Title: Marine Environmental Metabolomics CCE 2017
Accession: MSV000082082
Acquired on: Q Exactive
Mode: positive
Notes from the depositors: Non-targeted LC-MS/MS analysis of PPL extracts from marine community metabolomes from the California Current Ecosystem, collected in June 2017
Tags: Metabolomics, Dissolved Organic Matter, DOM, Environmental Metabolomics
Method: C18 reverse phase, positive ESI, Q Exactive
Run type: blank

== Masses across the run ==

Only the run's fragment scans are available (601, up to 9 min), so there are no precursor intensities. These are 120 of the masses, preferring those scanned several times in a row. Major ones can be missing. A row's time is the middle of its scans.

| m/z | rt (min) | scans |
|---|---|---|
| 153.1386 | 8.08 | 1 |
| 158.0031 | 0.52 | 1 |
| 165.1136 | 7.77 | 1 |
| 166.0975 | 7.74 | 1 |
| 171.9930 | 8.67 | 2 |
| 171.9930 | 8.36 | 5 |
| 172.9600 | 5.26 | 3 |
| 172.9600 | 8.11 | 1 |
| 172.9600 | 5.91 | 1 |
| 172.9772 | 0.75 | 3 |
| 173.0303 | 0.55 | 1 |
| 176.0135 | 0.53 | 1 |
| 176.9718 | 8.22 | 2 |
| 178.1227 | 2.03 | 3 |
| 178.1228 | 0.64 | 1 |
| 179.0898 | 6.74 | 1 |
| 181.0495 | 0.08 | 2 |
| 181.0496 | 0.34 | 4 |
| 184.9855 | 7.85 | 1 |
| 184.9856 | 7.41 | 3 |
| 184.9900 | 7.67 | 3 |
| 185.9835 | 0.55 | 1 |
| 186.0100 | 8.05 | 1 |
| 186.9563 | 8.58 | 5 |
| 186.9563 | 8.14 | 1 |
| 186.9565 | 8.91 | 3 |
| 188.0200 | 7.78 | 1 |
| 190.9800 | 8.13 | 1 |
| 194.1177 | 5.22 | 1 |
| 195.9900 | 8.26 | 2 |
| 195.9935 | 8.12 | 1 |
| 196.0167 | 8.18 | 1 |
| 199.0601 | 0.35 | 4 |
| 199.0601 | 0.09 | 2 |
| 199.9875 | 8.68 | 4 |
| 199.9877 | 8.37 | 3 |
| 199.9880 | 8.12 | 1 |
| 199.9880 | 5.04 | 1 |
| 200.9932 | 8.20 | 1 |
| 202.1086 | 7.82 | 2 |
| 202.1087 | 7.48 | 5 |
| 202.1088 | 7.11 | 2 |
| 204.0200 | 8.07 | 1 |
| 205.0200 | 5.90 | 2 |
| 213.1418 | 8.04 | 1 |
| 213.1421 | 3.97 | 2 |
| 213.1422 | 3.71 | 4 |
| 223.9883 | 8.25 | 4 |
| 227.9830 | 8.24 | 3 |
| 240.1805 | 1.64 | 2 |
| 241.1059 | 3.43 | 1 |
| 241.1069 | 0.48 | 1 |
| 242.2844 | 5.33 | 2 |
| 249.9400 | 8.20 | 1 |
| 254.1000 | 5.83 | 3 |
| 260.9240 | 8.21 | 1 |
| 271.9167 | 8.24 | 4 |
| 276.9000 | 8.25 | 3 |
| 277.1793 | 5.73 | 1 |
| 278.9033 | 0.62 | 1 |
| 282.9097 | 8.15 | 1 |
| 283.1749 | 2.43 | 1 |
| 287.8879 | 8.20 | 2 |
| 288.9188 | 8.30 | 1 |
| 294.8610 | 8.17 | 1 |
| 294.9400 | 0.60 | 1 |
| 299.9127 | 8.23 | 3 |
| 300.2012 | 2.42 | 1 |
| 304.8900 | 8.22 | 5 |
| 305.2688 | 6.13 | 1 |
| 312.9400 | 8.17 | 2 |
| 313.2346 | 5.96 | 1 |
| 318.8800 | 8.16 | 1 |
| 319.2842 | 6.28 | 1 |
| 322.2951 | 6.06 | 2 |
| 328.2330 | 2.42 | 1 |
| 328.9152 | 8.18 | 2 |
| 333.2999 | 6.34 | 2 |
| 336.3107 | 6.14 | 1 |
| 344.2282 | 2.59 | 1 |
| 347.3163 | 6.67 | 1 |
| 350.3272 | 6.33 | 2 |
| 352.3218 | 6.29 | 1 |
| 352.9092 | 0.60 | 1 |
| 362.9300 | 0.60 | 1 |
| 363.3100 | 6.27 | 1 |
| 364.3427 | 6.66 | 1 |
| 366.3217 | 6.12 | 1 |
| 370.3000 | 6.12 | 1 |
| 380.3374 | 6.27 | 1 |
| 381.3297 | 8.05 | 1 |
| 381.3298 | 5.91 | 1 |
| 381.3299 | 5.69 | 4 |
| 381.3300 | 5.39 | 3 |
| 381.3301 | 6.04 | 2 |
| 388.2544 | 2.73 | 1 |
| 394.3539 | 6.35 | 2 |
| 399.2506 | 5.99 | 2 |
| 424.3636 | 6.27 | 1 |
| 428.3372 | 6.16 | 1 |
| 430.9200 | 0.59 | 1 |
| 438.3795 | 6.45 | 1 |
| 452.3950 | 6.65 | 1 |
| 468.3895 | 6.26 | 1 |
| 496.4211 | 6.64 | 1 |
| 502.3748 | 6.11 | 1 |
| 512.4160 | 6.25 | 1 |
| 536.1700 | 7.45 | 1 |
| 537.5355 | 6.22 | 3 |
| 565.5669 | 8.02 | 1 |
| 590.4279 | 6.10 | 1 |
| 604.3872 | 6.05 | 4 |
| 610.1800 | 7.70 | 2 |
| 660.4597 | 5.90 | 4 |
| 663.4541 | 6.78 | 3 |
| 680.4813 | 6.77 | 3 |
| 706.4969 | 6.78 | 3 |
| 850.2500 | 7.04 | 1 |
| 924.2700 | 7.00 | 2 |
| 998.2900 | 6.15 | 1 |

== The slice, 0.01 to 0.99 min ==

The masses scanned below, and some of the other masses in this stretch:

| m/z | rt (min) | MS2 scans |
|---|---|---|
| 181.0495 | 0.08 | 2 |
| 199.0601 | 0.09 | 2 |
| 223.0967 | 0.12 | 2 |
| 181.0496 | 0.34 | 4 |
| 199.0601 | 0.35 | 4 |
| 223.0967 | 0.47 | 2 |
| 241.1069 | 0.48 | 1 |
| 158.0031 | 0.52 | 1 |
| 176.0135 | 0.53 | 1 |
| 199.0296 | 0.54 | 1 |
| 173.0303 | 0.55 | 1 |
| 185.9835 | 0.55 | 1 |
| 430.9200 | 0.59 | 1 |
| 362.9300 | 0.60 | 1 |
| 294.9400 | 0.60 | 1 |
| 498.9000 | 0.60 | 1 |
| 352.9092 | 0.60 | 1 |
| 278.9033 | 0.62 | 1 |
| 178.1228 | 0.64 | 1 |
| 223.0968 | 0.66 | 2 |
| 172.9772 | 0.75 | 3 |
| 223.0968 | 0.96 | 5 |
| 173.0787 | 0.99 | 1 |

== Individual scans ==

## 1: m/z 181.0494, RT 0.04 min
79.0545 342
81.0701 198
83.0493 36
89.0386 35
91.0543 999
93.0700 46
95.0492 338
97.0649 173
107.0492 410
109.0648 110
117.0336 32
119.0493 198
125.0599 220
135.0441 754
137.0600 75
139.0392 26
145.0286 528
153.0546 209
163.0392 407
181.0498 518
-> Level 3: related to the [M+H]+ ion of Cantharidin, CC12C(=O)OC(=O)C1(C)C1CCC2O1, with -CH4 (-16.0313 Da). Ion C9H9O4+, neutral C9H8O4. The formula is firmer than the structure.
Peak formulas, by exact mass:
  79.0545 = C6H7+
  81.0701 = C6H9+ loss of C3O4
  83.0493 = C5H7O+ loss of C4H2O3
  89.0386 = C7H5+ loss of C2H4O4
  91.0543 = C7H7+ loss of C2H2O4
  93.0700 = C7H9+ loss of C2O4
  95.0492 = C6H7O+ loss of C3H2O3
  107.0492 = C7H7O+ loss of C2H2O3
  109.0648 = C7H9O+ loss of C2O3
  117.0336 = C8H5O+ loss of CH2O2 + H2O
  125.0599 = C7H9O2+ loss of C2O2
  135.0441 = C8H7O2+ loss of CH2O2
  137.0600 = C8H9O2+ loss of CO2
  153.0546 = C8H9O3+ loss of CO
  163.0392 = C9H7O3+ loss of H2O
  181.0498 = C9H9O4+ precursor

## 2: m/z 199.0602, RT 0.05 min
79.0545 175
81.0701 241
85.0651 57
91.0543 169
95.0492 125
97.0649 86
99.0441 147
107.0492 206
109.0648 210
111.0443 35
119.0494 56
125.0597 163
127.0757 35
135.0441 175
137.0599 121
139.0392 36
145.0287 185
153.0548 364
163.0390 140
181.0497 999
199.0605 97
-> Likely formula C9H10O5 ([M+H]+, ion C9H11O5+).
Peak formulas, by exact mass:
  79.0545 = C6H7+
  81.0701 = C6H9+
  85.0651 = C5H9O+
  91.0543 = C7H7+
  95.0492 = C6H7O+
  97.0649 = C6H9O+
  99.0441 = C5H7O2+
  107.0492 = C7H7O+ loss of C2H4O4
  109.0648 = C7H9O+ loss of C2H2O4
  119.0494 = C8H7O+ loss of CH4O4
  125.0597 = C7H9O2+ loss of C2H2O3
  135.0441 = C8H7O2+ loss of CH2O2 + H2O
  137.0599 = C8H9O2+ loss of CH2O3
  145.0287 = C9H5O2+ loss of 3 H2O
  153.0548 = C8H9O3+ loss of CH2O2
  163.0390 = C9H7O3+ loss of 2 H2O
  181.0497 = C9H9O4+ loss of H2O
  199.0605 = C9H11O5+ precursor

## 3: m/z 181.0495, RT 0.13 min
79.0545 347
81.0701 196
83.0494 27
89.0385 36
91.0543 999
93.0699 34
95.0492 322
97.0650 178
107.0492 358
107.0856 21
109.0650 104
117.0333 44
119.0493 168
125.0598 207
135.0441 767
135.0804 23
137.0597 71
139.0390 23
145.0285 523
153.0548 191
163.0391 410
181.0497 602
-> Appears at about the same time as scan 2, and the two masses fit one molecule, C9H10O5, as [M+H]+ there and [M+H-H2O]+ here. So this ion is probably C9H9O4+.
Peak formulas, by exact mass:
  79.0545 = C6H7+
  81.0701 = C6H9+ loss of C3O4
  83.0494 = C5H7O+ loss of C4H2O3
  89.0385 = C7H5+ loss of C2H4O4
  91.0543 = C7H7+ loss of C2H2O4
  93.0699 = C7H9+ loss of C2O4
  95.0492 = C6H7O+ loss of C3H2O3
  107.0492 = C7H7O+ loss of C2H2O3
  109.0650 = C7H9O+ loss of C2O3
  117.0333 = C8H5O+ loss of CH2O2 + H2O
  125.0598 = C7H9O2+ loss of C2O2
  135.0441 = C8H7O2+ loss of CH2O2
  137.0597 = C8H9O2+ loss of CO2
  153.0548 = C8H9O3+ loss of CO
  163.0391 = C9H7O3+ loss of H2O
  181.0497 = C9H9O4+ precursor

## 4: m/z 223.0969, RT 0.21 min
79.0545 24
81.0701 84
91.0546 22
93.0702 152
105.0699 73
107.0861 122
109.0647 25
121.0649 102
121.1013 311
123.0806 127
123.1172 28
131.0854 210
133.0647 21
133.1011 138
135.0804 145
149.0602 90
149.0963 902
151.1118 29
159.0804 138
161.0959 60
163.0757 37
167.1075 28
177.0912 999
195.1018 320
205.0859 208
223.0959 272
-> Likely formula C12H14O4 ([M+H]+, ion C12H15O4+).
Peak formulas, by exact mass:
  81.0701 = C6H9+
  93.0702 = C7H9+
  105.0699 = C8H9+
  107.0861 = C8H11+
  121.0649 = C8H9O+
  121.1013 = C9H13+
  123.0806 = C8H11O+
  131.0854 = C10H11+ loss of C2H4O4
  133.1011 = C10H13+ loss of C2H2O4
  135.0804 = C9H11O+ loss of C3H4O3
  149.0602 = C9H9O2+ loss of C3H6O2
  149.0963 = C10H13O+ loss of C2H2O3
  159.0804 = C11H11O+ loss of CH2O2 + H2O
  161.0959 = C11H13O+ loss of CH2O3
  177.0912 = C11H13O2+ loss of CH2O2
  195.1018 = C11H15O3+ loss of CO
  205.0859 = C12H13O3+ loss of H2O
  223.0959 = C12H15O4+ precursor

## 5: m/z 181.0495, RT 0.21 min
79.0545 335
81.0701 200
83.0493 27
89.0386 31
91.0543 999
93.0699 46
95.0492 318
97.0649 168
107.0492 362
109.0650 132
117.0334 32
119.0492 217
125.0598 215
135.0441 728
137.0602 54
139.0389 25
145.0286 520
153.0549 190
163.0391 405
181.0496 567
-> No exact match. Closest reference: Cantharidin, CC12C(=O)OC(=O)C1(C)C1CCC2O1 ([M+H]+ 197.0808), shifted by -16.0313 (-CH4). Formula C9H8O4, [M+H]+. Treat the relationship as a lead only.
Peak formulas, by exact mass:
  79.0545 = C6H7+
  81.0701 = C6H9+ loss of C3O4
  83.0493 = C5H7O+ loss of C4H2O3
  89.0386 = C7H5+ loss of C2H4O4
  91.0543 = C7H7+ loss of C2H2O4
  93.0699 = C7H9+ loss of C2O4
  95.0492 = C6H7O+ loss of C3H2O3
  107.0492 = C7H7O+ loss of C2H2O3
  109.0650 = C7H9O+ loss of C2O3
  117.0334 = C8H5O+ loss of CH2O2 + H2O
  125.0598 = C7H9O2+ loss of C2O2
  135.0441 = C8H7O2+ loss of CH2O2
  137.0602 = C8H9O2+ loss of CO2
  153.0549 = C8H9O3+ loss of CO
  163.0391 = C9H7O3+ loss of H2O
  181.0496 = C9H9O4+ precursor

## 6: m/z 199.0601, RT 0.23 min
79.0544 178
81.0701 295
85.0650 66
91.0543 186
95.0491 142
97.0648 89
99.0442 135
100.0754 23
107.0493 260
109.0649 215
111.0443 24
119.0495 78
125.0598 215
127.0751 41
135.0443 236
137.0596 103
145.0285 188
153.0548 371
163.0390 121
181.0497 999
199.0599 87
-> Likely formula C9H10O5 ([M+H]+, ion C9H11O5+).
Peak formulas, by exact mass:
  79.0544 = C6H7+
  81.0701 = C6H9+
  85.0650 = C5H9O+
  91.0543 = C7H7+
  95.0491 = C6H7O+
  97.0648 = C6H9O+
  99.0442 = C5H7O2+
  107.0493 = C7H7O+ loss of C2H4O4
  109.0649 = C7H9O+ loss of C2H2O4
  119.0495 = C8H7O+ loss of CH4O4
  125.0598 = C7H9O2+ loss of C2H2O3
  127.0751 = C7H11O2+ loss of C2O3
  135.0443 = C8H7O2+ loss of CH2O2 + H2O
  137.0596 = C8H9O2+ loss of CH2O3
  145.0285 = C9H5O2+ loss of 3 H2O
  153.0548 = C8H9O3+ loss of CH2O2
  163.0390 = C9H7O3+ loss of 2 H2O
  181.0497 = C9H9O4+ loss of H2O
  199.0599 = C9H11O5+ precursor

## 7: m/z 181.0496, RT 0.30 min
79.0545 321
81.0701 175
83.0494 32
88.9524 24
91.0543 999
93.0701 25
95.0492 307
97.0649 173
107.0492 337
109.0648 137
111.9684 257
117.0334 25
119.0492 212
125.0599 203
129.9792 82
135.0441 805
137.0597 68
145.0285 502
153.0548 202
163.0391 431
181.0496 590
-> Elutes with scan 6, and together they fit one molecule, C9H10O5, as [M+H]+ there and [M+H-H2O]+ here. That would make the ion C9H9O4+.
Peak formulas, by exact mass:
  79.0545 = C6H7+
  81.0701 = C6H9+ loss of C3O4
  83.0494 = C5H7O+ loss of C4H2O3
  91.0543 = C7H7+ loss of C2H2O4
  93.0701 = C7H9+ loss of C2O4
  95.0492 = C6H7O+ loss of C3H2O3
  107.0492 = C7H7O+ loss of C2H2O3
  109.0648 = C7H9O+ loss of C2O3
  117.0334 = C8H5O+ loss of CH2O2 + H2O
  125.0599 = C7H9O2+ loss of C2O2
  135.0441 = C8H7O2+ loss of CH2O2
  137.0597 = C8H9O2+ loss of CO2
  153.0548 = C8H9O3+ loss of CO
  163.0391 = C9H7O3+ loss of H2O
  181.0496 = C9H9O4+ precursor

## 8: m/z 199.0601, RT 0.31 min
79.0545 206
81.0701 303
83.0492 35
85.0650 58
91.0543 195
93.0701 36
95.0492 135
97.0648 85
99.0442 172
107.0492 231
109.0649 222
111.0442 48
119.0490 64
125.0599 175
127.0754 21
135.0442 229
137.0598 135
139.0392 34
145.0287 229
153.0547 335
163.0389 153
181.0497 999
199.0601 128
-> Likely formula C9H10O5 ([M+H]+, ion C9H11O5+).
Peak formulas, by exact mass:
  79.0545 = C6H7+
  81.0701 = C6H9+
  85.0650 = C5H9O+
  91.0543 = C7H7+
  95.0492 = C6H7O+
  97.0648 = C6H9O+
  99.0442 = C5H7O2+
  107.0492 = C7H7O+ loss of C2H4O4
  109.0649 = C7H9O+ loss of C2H2O4
  111.0442 = C6H7O2+ loss of C3H4O3
  119.0490 = C8H7O+ loss of CH4O4
  125.0599 = C7H9O2+ loss of C2H2O3
  135.0442 = C8H7O2+ loss of CH2O2 + H2O
  137.0598 = C8H9O2+ loss of CH2O3
  145.0287 = C9H5O2+ loss of 3 H2O
  153.0547 = C8H9O3+ loss of CH2O2
  163.0389 = C9H7O3+ loss of 2 H2O
  181.0497 = C9H9O4+ loss of H2O
  199.0601 = C9H11O5+ precursor

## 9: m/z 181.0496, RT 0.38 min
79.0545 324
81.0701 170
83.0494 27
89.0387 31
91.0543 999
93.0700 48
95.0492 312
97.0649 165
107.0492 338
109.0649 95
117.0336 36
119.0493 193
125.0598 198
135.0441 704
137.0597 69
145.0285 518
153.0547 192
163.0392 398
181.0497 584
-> Appears at about the same time as scan 6, and together they fit one molecule, C9H10O5, as [M+H]+ there and [M+H-H2O]+ here. The ion is then C9H9O4+.
Peak formulas, by exact mass:
  79.0545 = C6H7+
  81.0701 = C6H9+ loss of C3O4
  83.0494 = C5H7O+ loss of C4H2O3
  89.0387 = C7H5+ loss of C2H4O4
  91.0543 = C7H7+ loss of C2H2O4
  93.0700 = C7H9+ loss of C2O4
  95.0492 = C6H7O+ loss of C3H2O3
  107.0492 = C7H7O+ loss of C2H2O3
  109.0649 = C7H9O+ loss of C2O3
  117.0336 = C8H5O+ loss of CH2O2 + H2O
  125.0598 = C7H9O2+ loss of C2O2
  135.0441 = C8H7O2+ loss of CH2O2
  137.0597 = C8H9O2+ loss of CO2
  153.0547 = C8H9O3+ loss of CO
  163.0392 = C9H7O3+ loss of H2O
  181.0497 = C9H9O4+ precursor

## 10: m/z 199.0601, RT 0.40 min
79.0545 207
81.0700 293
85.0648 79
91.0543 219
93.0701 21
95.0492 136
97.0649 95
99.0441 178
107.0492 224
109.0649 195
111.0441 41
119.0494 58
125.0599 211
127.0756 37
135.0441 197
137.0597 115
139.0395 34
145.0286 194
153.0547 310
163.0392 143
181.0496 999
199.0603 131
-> Likely formula C9H10O5 ([M+H]+, ion C9H11O5+).
Peak formulas, by exact mass:
  79.0545 = C6H7+
  81.0700 = C6H9+
  85.0648 = C5H9O+
  91.0543 = C7H7+
  95.0492 = C6H7O+
  97.0649 = C6H9O+
  99.0441 = C5H7O2+
  107.0492 = C7H7O+ loss of C2H4O4
  109.0649 = C7H9O+ loss of C2H2O4
  111.0441 = C6H7O2+ loss of C3H4O3
  119.0494 = C8H7O+ loss of CH4O4
  125.0599 = C7H9O2+ loss of C2H2O3
  135.0441 = C8H7O2+ loss of CH2O2 + H2O
  137.0597 = C8H9O2+ loss of CH2O3
  145.0286 = C9H5O2+ loss of 3 H2O
  153.0547 = C8H9O3+ loss of CH2O2
  163.0392 = C9H7O3+ loss of 2 H2O
  181.0496 = C9H9O4+ loss of H2O
  199.0603 = C9H11O5+ precursor

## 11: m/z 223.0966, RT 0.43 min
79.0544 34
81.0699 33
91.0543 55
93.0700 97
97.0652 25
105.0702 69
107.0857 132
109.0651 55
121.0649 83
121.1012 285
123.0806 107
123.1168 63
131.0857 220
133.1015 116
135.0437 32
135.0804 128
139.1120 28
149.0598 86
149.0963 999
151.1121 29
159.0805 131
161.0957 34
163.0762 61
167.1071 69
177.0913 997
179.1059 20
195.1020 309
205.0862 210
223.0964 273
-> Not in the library, but it fragments like Cantharidin (CC12C(=O)OC(=O)C1(C)C1CCC2O1) offset by +26.0157 = +C2H2. That gives C12H14O4 ([M+H]+). Most simply C2H2 more (two carbons and a double bond), position undetermined. The link is tentative.
Peak formulas, by exact mass:
  79.0544 = C6H7+
  81.0699 = C6H9+
  91.0543 = C7H7+
  93.0700 = C7H9+
  105.0702 = C8H9+
  107.0857 = C8H11+
  109.0651 = C7H9O+
  121.0649 = C8H9O+
  121.1012 = C9H13+
  123.0806 = C8H11O+
  123.1168 = C9H15+ loss of C3O4
  131.0857 = C10H11+ loss of C2H4O4
  133.1015 = C10H13+ loss of C2H2O4
  135.0804 = C9H11O+ loss of C3H4O3
  149.0598 = C9H9O2+ loss of C3H6O2
  149.0963 = C10H13O+ loss of C2H2O3
  151.1121 = C10H15O+ loss of C2O3
  159.0805 = C11H11O+ loss of CH2O2 + H2O
  163.0762 = C10H11O2+ loss of C2H4O2
  167.1071 = C10H15O2+ loss of C2O2
  177.0913 = C11H13O2+ loss of CH2O2
  195.1020 = C11H15O3+ loss of CO
  205.0862 = C12H13O3+ loss of H2O
  223.0964 = C12H15O4+ precursor

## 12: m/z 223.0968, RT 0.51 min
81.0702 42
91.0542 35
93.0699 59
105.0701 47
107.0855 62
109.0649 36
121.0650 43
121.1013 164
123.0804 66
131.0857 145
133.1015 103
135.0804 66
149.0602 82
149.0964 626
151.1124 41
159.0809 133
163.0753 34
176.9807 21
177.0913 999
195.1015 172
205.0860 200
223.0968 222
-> Composition C12H15O4+; not identified further.
Peak formulas, by exact mass:
  81.0702 = C6H9+
  93.0699 = C7H9+
  105.0701 = C8H9+
  107.0855 = C8H11+
  121.0650 = C8H9O+
  121.1013 = C9H13+
  123.0804 = C8H11O+
  131.0857 = C10H11+ loss of C2H4O4
  133.1015 = C10H13+ loss of C2H2O4
  135.0804 = C9H11O+ loss of C3H4O3
  149.0602 = C9H9O2+ loss of C3H6O2
  149.0964 = C10H13O+ loss of C2H2O3
  151.1124 = C10H15O+ loss of C2O3
  159.0809 = C11H11O+ loss of CH2O2 + H2O
  177.0913 = C11H13O2+ loss of CH2O2
  195.1015 = C11H15O3+ loss of CO
  205.0860 = C12H13O3+ loss of H2O
  223.0968 = C12H15O4+ precursor

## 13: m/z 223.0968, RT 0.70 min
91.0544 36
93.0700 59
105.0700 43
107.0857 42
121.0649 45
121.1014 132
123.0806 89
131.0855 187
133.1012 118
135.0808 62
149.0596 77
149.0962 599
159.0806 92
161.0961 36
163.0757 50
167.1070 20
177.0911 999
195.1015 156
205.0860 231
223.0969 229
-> Likely formula C12H14O4 ([M+H]+, ion C12H15O4+).
Peak formulas, by exact mass:
  93.0700 = C7H9+
  105.0700 = C8H9+
  107.0857 = C8H11+
  121.0649 = C8H9O+
  121.1014 = C9H13+
  123.0806 = C8H11O+
  131.0855 = C10H11+ loss of C2H4O4
  133.1012 = C10H13+ loss of C2H2O4
  135.0808 = C9H11O+ loss of C3H4O3
  149.0596 = C9H9O2+ loss of C3H6O2
  149.0962 = C10H13O+ loss of C2H2O3
  159.0806 = C11H11O+ loss of CH2O2 + H2O
  163.0757 = C10H11O2+ loss of C2H4O2
  177.0911 = C11H13O2+ loss of CH2O2
  195.1015 = C11H15O3+ loss of CO
  205.0860 = C12H13O3+ loss of H2O
  223.0969 = C12H15O4+ precursor

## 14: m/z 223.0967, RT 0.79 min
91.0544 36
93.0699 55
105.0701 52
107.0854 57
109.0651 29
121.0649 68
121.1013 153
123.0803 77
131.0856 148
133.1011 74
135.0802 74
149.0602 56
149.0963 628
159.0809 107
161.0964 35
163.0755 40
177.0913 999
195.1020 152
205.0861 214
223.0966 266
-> Likely formula C12H14O4 ([M+H]+, ion C12H15O4+).
Peak formulas, by exact mass:
  93.0699 = C7H9+
  105.0701 = C8H9+
  107.0854 = C8H11+
  121.0649 = C8H9O+
  121.1013 = C9H13+
  123.0803 = C8H11O+
  131.0856 = C10H11+ loss of C2H4O4
  133.1011 = C10H13+ loss of C2H2O4
  135.0802 = C9H11O+ loss of C3H4O3
  149.0602 = C9H9O2+ loss of C3H6O2
  149.0963 = C10H13O+ loss of C2H2O3
  159.0809 = C11H11O+ loss of CH2O2 + H2O
  177.0913 = C11H13O2+ loss of CH2O2
  195.1020 = C11H15O3+ loss of CO
  205.0861 = C12H13O3+ loss of H2O
  223.0966 = C12H15O4+ precursor

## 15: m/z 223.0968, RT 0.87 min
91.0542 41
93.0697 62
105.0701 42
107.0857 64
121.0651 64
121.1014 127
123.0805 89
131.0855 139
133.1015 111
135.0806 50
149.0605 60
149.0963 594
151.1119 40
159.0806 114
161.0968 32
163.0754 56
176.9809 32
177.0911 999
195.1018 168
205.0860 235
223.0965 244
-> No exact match. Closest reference: Cantharidin, CC12C(=O)OC(=O)C1(C)C1CCC2O1 ([M+H]+ 197.0808), shifted by +26.0157 (+C2H2). Ion C12H15O4+, neutral C12H14O4. Reads as C2H2 more (two carbons and a double bond). Treat the relationship as a lead only.
Peak formulas, by exact mass:
  91.0542 = C7H7+
  93.0697 = C7H9+
  105.0701 = C8H9+
  107.0857 = C8H11+
  121.0651 = C8H9O+
  121.1014 = C9H13+
  123.0805 = C8H11O+
  131.0855 = C10H11+ loss of C2H4O4
  133.1015 = C10H13+ loss of C2H2O4
  135.0806 = C9H11O+ loss of C3H4O3
  149.0605 = C9H9O2+ loss of C3H6O2
  149.0963 = C10H13O+ loss of C2H2O3
  151.1119 = C10H15O+ loss of C2O3
  159.0806 = C11H11O+ loss of CH2O2 + H2O
  163.0754 = C10H11O2+ loss of C2H4O2
  177.0911 = C11H13O2+ loss of CH2O2
  195.1018 = C11H15O3+ loss of CO
  205.0860 = C12H13O3+ loss of H2O
  223.0965 = C12H15O4+ precursor

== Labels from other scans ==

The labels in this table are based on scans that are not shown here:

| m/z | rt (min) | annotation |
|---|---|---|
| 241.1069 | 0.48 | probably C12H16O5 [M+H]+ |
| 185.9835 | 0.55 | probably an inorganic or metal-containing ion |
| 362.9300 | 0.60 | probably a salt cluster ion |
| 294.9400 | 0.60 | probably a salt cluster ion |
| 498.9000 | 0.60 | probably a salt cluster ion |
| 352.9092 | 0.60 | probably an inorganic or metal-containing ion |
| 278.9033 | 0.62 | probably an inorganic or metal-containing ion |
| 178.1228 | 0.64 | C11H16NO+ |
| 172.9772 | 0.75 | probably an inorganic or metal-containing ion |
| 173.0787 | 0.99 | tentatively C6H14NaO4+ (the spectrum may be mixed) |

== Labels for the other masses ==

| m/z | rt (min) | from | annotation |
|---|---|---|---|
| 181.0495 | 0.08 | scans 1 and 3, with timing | probably [M+H-H2O]+ of the molecule that gives 199.0601 (C9H10O5) |
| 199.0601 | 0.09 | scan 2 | probably C9H10O5 [M+H]+ |
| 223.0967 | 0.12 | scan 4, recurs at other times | probably C12H14O4 [M+H]+ (perhaps background, or a peak's tail) |
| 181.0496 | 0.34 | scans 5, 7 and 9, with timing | probably [M+H-H2O]+ of the molecule that gives 199.0601 (C9H10O5) |
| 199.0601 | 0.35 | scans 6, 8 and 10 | probably C9H10O5 [M+H]+ |
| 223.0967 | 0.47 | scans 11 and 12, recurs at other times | probably C12H14O4 [M+H]+ (perhaps background, or a peak's tail) |
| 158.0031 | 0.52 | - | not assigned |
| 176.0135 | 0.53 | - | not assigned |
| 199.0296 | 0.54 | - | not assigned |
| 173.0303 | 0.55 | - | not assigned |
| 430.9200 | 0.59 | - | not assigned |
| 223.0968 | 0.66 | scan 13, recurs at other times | probably C12H14O4 [M+H]+ (perhaps background, or a peak's tail) |
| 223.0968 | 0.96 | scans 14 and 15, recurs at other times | probably C12H14O4 [M+H]+ (perhaps background, or a peak's tail) |

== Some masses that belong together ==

- At 0.09 min, 2 masses probably come from one molecule, C9H10O5: 199.0601 [M+H]+ and 181.0495 [M+H-H2O]+.
- At 0.35 min, 2 masses probably come from one molecule, C9H10O5: 199.0601 [M+H]+ and 181.0496 [M+H-H2O]+.